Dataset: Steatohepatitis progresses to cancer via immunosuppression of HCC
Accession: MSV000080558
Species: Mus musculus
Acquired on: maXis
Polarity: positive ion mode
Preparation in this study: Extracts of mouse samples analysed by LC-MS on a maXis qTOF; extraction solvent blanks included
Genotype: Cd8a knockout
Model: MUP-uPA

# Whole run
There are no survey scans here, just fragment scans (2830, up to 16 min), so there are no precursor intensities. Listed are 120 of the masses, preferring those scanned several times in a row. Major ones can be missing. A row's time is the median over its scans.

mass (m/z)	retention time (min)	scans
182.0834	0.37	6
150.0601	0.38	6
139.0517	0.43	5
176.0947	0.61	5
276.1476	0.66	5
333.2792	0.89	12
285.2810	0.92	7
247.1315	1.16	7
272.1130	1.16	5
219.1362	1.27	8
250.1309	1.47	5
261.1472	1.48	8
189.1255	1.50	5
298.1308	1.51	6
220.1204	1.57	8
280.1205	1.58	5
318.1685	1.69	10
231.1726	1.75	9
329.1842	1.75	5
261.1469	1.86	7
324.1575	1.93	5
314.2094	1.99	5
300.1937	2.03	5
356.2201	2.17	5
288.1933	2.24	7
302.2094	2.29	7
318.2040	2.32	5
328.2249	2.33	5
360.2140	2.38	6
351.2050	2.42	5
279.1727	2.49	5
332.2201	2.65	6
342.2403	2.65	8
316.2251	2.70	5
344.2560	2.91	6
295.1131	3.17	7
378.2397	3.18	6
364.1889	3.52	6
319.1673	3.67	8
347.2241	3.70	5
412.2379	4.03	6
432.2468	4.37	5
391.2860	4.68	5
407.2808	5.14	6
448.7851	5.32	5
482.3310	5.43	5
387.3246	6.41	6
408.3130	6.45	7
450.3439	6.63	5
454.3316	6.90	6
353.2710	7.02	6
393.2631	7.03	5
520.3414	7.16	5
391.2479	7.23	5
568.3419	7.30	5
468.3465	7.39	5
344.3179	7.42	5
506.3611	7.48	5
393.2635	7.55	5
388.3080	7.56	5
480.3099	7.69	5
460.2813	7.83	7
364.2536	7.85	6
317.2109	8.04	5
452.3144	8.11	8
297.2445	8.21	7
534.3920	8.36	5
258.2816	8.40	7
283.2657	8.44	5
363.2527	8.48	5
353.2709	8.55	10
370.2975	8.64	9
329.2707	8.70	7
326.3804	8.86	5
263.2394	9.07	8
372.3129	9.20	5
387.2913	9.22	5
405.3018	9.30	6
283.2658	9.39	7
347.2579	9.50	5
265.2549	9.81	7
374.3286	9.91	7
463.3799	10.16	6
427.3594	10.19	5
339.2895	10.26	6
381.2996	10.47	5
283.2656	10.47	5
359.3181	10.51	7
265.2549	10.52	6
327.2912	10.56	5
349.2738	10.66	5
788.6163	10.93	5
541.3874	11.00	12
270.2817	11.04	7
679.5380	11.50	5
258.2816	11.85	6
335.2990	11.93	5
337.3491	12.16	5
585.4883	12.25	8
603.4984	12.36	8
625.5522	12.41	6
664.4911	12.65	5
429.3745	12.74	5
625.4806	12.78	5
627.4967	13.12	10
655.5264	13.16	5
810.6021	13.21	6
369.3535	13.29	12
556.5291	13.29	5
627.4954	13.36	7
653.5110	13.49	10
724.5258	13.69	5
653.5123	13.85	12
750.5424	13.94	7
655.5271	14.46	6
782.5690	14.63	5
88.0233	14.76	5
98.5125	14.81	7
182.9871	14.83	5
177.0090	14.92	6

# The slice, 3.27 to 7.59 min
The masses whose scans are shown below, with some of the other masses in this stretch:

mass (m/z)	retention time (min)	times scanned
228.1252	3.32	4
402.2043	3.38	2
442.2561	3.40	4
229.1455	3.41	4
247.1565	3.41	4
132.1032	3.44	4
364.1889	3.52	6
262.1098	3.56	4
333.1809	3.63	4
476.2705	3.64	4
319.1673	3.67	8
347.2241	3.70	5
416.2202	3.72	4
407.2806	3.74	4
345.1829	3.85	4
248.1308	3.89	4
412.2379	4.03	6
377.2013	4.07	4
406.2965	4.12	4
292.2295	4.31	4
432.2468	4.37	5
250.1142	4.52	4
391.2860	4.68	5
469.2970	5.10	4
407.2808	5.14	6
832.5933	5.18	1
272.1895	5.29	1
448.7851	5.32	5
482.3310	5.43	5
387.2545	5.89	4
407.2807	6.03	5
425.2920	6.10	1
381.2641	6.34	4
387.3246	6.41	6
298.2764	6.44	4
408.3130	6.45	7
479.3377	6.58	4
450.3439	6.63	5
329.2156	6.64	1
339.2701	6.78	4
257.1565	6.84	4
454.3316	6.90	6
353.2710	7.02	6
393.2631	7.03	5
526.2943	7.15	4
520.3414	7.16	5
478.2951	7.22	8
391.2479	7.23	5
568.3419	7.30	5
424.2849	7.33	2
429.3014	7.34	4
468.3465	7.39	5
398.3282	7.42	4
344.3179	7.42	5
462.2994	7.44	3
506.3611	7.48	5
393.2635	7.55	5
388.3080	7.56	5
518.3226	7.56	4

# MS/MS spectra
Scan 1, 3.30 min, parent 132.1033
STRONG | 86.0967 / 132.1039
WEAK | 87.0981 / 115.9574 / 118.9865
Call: Tentatively Leucine, CC(C)CC(N)C(=O)O or a related isomer (C6H13NO2, [M+H]+). Likely class: Carboxylic acids and derivatives.
Fragment ions: m/z 132.1039 C6H14NO2+ precursor | m/z 86.0967 C5H12N+ (CH2O2 lost)

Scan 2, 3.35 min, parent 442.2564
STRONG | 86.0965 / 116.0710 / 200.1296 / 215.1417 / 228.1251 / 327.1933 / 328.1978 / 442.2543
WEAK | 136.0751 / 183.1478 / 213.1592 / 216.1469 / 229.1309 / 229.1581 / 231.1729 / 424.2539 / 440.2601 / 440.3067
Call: Tentatively COC(=O)CCC(=O)NC(CC(C)C)C(=O)NC(C(=O)N1CCCC1C(=O)O)C(C)C or a related isomer (C21H35N3O7, [M+H]+). Likely class: Carboxylic acids and derivatives.
Fragment ions: m/z 442.2543 C21H36N3O7+ precursor | m/z 327.1933 C16H27N2O5+ | m/z 231.1729 C11H23N2O3+ | m/z 228.1251 C11H18NO4+ | m/z 215.1417 C10H19N2O3+ | m/z 213.1592 C11H21N2O2+ | m/z 200.1296 C10H18NO3+ | m/z 136.0751 C8H10NO+ | m/z 116.0710 C5H10NO2+ | m/z 86.0965 C5H12N+
Candidates for C21H35N3O7 [M+H]+, with the chance of each: COC(=O)CCC(=O)NC(CC(C)C)C(=O)NC(C(=O)N1CCCC1C(=O)O)C(C)C: 0.11 | CC(C)CC(NC(=O)CCCC(=O)O)C(=O)NC(C(=O)N1CCCC1C(=O)O)C(C)C (in silico): 0.03 | other: 0.86

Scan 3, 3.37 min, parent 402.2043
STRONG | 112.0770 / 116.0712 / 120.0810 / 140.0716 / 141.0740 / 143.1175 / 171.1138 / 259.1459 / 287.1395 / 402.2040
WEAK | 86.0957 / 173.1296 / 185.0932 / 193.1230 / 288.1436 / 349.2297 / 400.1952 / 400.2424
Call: Likely formula C21H27N3O5 ([M+H]+, ion C21H28N3O5+). Likely class: Polypeptides.
Fragment ions: m/z 402.2040 C21H28N3O5+ precursor | m/z 287.1395 C16H19N2O3+ | m/z 259.1459 C15H19N2O2+ | m/z 193.1230 C12H17O2+ | m/z 185.0932 C8H13N2O3+ | m/z 173.1296 C8H17N2O2+ | m/z 171.1138 C8H15N2O2+ | m/z 143.1175 C7H15N2O+ | m/z 140.0716 C7H10NO2+ | m/z 120.0810 C8H10N+ | m/z 116.0712 C5H10NO2+ | m/z 112.0770 C6H10NO+ | m/z 86.0957 C5H12N+
Candidates for C21H27N3O5 [M+H]+, with the chance of each: CC(=O)N1CCCC1C(=O)NC(Cc1ccccc1)C(=O)N1CCCC1C(=O)O (in silico): 0.19 | other: 0.81

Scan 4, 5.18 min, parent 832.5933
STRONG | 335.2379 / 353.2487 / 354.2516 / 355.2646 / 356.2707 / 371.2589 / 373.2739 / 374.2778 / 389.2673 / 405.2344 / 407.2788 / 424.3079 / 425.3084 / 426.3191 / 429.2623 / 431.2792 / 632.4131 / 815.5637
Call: Best ion formula, uncertain: C48H82NO10+.
Fragment ions: m/z 426.3191 C31H40N+ | m/z 424.3079 C24H42NO5+ | m/z 389.2673 C24H37O4+ | m/z 373.2739 C24H37O3+ | m/z 371.2589 C24H35O3+ | m/z 355.2646 C24H35O2+ | m/z 353.2487 C24H33O2+ | m/z 335.2379 C24H31O+

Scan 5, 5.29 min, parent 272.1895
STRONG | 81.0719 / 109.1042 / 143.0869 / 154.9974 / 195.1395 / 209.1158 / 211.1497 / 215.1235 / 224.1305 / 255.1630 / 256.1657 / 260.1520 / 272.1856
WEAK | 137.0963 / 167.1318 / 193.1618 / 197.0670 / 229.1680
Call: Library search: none. No confident formula. Mass differences fit NH3 to 255.1630.

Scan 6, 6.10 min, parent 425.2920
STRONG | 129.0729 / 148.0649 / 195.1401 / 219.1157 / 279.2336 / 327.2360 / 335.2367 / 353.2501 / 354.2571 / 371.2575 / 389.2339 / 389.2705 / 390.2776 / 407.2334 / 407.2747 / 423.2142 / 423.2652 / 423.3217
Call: Likely formula C24H40O6 ([M+H]+, ion C24H41O6+).

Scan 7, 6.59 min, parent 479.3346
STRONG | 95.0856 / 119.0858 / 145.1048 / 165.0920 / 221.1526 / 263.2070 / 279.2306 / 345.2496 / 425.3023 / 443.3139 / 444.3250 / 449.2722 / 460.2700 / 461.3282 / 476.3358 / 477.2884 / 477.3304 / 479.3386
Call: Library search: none. No confident formula. Mass differences fit 2 H2O to 443.3139, 3 H2O to 425.3023.

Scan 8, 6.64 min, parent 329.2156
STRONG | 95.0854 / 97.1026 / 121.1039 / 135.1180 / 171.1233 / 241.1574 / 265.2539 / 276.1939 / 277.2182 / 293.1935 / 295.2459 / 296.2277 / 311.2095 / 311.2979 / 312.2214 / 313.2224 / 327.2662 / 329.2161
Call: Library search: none. No confident formula. Mass differences fit 2 H2O to 293.1935. Low-mass fragments fit 135.1180 C10H15+, 97.1026 C7H13+.

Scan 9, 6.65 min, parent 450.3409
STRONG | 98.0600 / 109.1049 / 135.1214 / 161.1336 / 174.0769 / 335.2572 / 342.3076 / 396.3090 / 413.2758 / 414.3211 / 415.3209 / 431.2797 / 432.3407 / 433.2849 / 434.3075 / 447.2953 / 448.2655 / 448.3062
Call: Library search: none. No confident formula. Mass differences fit 2 H2O to 414.3211, 3 H2O to 396.3090. Low-mass fragments fit 161.1336 C12H17+.

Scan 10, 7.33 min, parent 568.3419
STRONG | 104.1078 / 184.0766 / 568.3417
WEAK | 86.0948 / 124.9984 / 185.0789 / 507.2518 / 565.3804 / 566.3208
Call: A weak lead: LPC 22:6, C30H50NO7P, [M+H]+. A better scan would help confirm this.
Fragment ions: m/z 568.3417 C30H51NO7P+ precursor | m/z 184.0766 C12H10NO+ | m/z 104.1078 C5H14NO+

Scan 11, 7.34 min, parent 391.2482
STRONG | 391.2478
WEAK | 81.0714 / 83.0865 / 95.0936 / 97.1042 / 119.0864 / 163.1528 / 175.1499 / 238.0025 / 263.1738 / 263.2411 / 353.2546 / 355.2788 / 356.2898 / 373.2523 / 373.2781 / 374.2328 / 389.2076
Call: Best ion formula, uncertain: C23H35O5+. A better scan would help confirm this.

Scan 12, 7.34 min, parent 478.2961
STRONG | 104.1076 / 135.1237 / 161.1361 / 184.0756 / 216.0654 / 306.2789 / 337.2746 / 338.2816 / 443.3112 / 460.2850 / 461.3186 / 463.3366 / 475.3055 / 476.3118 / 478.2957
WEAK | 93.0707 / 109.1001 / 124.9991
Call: Best ion formula, uncertain: C23H45NO7P+. Likely class: Glycerophospholipids.
Fragment ions: m/z 478.2957 C23H45NO7P+ precursor | m/z 460.2850 C23H43NO6P+ (H2O lost) | m/z 338.2816 C17H41NO3P+ | m/z 337.2746 C21H37O3+ | m/z 306.2789 C20H36NO+ | m/z 124.9991 C2H6O4P+ | m/z 104.1076 C5H14NO+ | m/z 93.0707 C7H9+

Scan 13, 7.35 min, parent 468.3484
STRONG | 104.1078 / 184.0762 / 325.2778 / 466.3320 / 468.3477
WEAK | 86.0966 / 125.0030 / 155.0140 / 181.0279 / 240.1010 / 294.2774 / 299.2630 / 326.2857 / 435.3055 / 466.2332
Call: Ion formula C23H51NO6P+; adduct and structure open.

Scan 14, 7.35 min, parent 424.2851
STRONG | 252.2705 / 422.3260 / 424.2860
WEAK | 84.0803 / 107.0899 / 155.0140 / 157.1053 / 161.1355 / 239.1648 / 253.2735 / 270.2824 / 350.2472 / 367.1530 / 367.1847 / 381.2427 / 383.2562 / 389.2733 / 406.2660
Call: Best ion formula, uncertain: C20H43NO6P+.
Fragment ions: m/z 424.2860 C20H43NO6P+ precursor | m/z 383.2562 C18H40O6P+ (C2H3N lost) | m/z 381.2427 C18H38O6P+ (C2H5N lost) | m/z 350.2472 C17H37NO4P+ (C3H6O2 lost) | m/z 270.2824 C17H36NO+ | m/z 252.2705 C17H34N+ | m/z 84.0803 C5H10N+

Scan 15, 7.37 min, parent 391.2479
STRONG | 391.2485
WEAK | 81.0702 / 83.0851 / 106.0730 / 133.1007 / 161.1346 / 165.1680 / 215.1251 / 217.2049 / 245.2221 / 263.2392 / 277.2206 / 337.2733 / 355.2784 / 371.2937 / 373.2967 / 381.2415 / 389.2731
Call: Best ion formula, uncertain: C23H35O5+. A better scan would help confirm this.

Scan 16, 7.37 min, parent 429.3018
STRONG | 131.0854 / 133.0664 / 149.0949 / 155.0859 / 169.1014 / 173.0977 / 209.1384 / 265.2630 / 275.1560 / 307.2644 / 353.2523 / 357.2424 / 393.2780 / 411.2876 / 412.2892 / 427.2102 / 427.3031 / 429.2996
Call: Best ion formula, uncertain: C27H41O4+.

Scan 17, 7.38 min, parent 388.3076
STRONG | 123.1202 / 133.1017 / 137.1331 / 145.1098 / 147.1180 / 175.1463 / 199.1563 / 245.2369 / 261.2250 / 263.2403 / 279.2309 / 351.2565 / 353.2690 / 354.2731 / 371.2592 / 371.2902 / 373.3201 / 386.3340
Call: Best ion formula, uncertain: C21H42NO5+.
Fragment ions: m/z 353.2690 C21H37O4+ (H2O + NH3 lost) | m/z 279.2309 C18H31O2+ | m/z 263.2403 C18H31O+ | m/z 147.1180 C11H15+ | m/z 137.1331 C10H17+ | m/z 133.1017 C10H13+

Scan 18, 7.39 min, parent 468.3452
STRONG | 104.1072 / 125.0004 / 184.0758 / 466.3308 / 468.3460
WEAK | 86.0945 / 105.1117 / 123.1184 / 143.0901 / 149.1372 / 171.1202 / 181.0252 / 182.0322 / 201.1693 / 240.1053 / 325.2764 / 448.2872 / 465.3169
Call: A weak lead: LPC O-15:0, C23H50NO6P, [M+H]+.

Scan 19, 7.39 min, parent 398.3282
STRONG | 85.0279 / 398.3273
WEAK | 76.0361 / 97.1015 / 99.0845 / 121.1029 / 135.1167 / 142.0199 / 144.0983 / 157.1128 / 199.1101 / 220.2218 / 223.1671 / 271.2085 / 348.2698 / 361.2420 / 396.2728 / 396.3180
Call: Best ion formula, uncertain: C23H44NO4+.

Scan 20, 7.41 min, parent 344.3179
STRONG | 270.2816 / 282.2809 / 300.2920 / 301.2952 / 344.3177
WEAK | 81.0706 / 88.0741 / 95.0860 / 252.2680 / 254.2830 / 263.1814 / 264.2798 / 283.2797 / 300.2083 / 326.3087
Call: Likely formula C20H41NO3 ([M+H]+, ion C20H42NO3+).
Fragment ions: m/z 344.3177 C20H42NO3+ precursor | m/z 326.3087 C20H40NO2+ (H2O lost) | m/z 300.2920 C18H38NO2+ (C2H4O lost) | m/z 282.2809 C18H36NO+ (C2H6O2 lost) | m/z 270.2816 C17H36NO+ (C3H6O2 lost) | m/z 252.2680 C17H34N+ (C3H8O3 lost) | m/z 95.0860 C7H11+ | m/z 81.0706 C6H9+
Candidates for C20H41NO3 [M+H]+, with the chance of each: 4-(hydroxymethyl)-2-methyl-6-tetradecyl-1,3-oxazinan-5-ol, CCCCCCCCCCCCCCC1OC(C)NC(CO)C1O: 0.10 | other: 0.90

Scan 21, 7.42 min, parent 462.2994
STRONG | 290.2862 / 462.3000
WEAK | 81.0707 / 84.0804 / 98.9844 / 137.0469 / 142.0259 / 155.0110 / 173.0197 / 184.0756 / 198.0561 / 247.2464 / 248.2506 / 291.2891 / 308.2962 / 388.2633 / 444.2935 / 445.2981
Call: Probably LPE O-18:3, C23H44NO6P, as [M+H]+.
Fragment ions: m/z 462.3000 C23H45NO6P+ precursor | m/z 444.2935 C23H43NO5P+ (H2O lost) | m/z 388.2633 C20H39NO4P+ (C3H6O2 lost) | m/z 308.2962 C20H38NO+ | m/z 290.2862 C20H36N+ | m/z 155.0110 C3H8O5P+ | m/z 142.0259 C2H9NO4P+ | m/z 98.9844 H4O4P+ | m/z 84.0804 C5H10N+ | m/z 81.0707 C6H9+

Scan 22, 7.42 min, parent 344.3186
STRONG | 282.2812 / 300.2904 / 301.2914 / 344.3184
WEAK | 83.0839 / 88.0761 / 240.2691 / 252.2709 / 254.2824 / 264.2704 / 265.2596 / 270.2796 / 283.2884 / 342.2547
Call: Likely formula C20H41NO3 ([M+H]+, ion C20H42NO3+).
Fragment ions: m/z 344.3184 C20H42NO3+ precursor | m/z 300.2904 C18H38NO2+ (C2H4O lost) | m/z 282.2812 C18H36NO+ (C2H6O2 lost) | m/z 270.2796 C17H36NO+ (C3H6O2 lost) | m/z 264.2704 C18H34N+ | m/z 252.2709 C17H34N+ (C3H8O3 lost) | m/z 240.2691 C16H34N+ | m/z 88.0761 C4H10NO+
Candidates for C20H41NO3 [M+H]+, with the chance of each: 4-(hydroxymethyl)-2-methyl-6-tetradecyl-1,3-oxazinan-5-ol, CCCCCCCCCCCCCCC1OC(C)NC(CO)C1O: 0.10 | other: 0.90

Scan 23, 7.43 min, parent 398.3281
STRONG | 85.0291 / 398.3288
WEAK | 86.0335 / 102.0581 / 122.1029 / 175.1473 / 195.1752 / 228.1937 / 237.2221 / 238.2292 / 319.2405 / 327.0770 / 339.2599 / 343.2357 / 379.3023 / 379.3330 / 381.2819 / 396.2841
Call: Best ion formula, uncertain: C23H44NO4+. Likely class: Fatty Acyls.
Fragment ions: m/z 398.3288 C23H44NO4+ precursor | m/z 237.2221 C16H29O+ | m/z 195.1752 C13H23O+ | m/z 85.0291 C4H5O2+

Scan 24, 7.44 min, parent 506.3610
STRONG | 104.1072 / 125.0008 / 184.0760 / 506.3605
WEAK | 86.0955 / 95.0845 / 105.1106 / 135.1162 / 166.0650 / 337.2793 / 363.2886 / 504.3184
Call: Probably LPC O-18:2, C26H52NO6P, as [M+H]+.
Fragment ions: m/z 506.3605 C26H53NO6P+ precursor | m/z 363.2886 C23H39O3+ | m/z 184.0760 C12H10NO+ | m/z 135.1162 C10H15+ | m/z 125.0008 C2H6O4P+ | m/z 104.1072 C5H14NO+ | m/z 86.0955 C5H12N+

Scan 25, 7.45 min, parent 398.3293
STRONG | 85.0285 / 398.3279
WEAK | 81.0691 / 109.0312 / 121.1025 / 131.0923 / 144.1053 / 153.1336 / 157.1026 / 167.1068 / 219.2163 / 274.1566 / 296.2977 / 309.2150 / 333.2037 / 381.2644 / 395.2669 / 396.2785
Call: Best ion formula, uncertain: C23H44NO4+. Likely class: Fatty Acyls.
Fragment ions: m/z 398.3279 C23H44NO4+ precursor | m/z 296.2977 C19H38NO+ | m/z 167.1068 C10H15O2+ | m/z 157.1026 C12H13+ | m/z 121.1025 C9H13+ | m/z 85.0285 C4H5O2+ | m/z 81.0691 C6H9+

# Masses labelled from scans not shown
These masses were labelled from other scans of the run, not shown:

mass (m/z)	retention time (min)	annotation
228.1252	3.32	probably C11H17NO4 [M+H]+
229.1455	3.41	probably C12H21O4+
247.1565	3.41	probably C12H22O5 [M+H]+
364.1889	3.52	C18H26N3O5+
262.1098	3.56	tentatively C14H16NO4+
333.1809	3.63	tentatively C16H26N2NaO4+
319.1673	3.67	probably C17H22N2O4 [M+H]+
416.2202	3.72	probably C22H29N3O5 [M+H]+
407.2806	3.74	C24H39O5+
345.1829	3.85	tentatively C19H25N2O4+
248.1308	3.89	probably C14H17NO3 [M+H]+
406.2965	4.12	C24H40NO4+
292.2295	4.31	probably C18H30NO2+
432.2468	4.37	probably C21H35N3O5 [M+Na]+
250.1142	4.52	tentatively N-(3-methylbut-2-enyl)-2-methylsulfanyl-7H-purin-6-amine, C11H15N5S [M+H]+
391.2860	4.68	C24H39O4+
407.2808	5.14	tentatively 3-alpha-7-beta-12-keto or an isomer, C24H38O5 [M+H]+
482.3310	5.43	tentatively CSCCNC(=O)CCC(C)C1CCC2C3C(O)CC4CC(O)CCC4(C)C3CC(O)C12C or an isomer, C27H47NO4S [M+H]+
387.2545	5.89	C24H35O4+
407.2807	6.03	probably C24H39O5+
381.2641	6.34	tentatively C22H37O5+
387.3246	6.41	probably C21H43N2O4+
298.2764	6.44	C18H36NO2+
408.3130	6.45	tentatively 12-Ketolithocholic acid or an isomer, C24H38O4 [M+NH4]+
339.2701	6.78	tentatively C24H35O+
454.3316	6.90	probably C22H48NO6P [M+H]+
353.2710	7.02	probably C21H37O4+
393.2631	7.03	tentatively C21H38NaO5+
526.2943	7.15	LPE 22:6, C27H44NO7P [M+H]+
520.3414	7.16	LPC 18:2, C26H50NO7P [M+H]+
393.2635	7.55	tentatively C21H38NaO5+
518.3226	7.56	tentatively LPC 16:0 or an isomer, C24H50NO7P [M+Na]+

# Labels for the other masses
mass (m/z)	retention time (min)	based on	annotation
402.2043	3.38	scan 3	probably C21H27N3O5 [M+H]+
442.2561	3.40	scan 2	tentatively COC(=O)CCC(=O)NC(CC(C)C)C(=O)NC(C(=O)N1CCCC1C(=O)O)C(C)C or an isomer, C21H35N3O7 [M+H]+
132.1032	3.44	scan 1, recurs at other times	tentatively Leucine or an isomer, C6H13NO2 [M+H]+ (perhaps background, or a peak's tail)
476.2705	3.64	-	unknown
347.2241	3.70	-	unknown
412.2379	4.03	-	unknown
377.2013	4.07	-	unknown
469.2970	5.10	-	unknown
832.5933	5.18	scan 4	tentatively C48H82NO10+
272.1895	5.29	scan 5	unknown
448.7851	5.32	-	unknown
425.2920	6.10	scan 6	probably C24H40O6 [M+H]+
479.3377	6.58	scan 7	unknown
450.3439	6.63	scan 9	unknown
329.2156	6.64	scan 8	unknown
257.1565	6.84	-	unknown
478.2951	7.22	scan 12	tentatively C23H45NO7P+
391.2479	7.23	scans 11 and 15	tentatively C23H35O5+
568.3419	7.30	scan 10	tentatively LPC 22:6, C30H50NO7P [M+H]+
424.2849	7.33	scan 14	tentatively C20H43NO6P+
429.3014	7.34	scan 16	tentatively C27H41O4+
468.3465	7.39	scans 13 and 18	tentatively LPC O-15:0, C23H50NO6P [M+H]+
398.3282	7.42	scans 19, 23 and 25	tentatively C23H44NO4+
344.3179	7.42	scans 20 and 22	probably C20H41NO3 [M+H]+
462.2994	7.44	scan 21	likely LPE O-18:3, C23H44NO6P [M+H]+
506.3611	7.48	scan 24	likely LPC O-18:2, C26H52NO6P [M+H]+
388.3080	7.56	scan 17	tentatively C21H42NO5+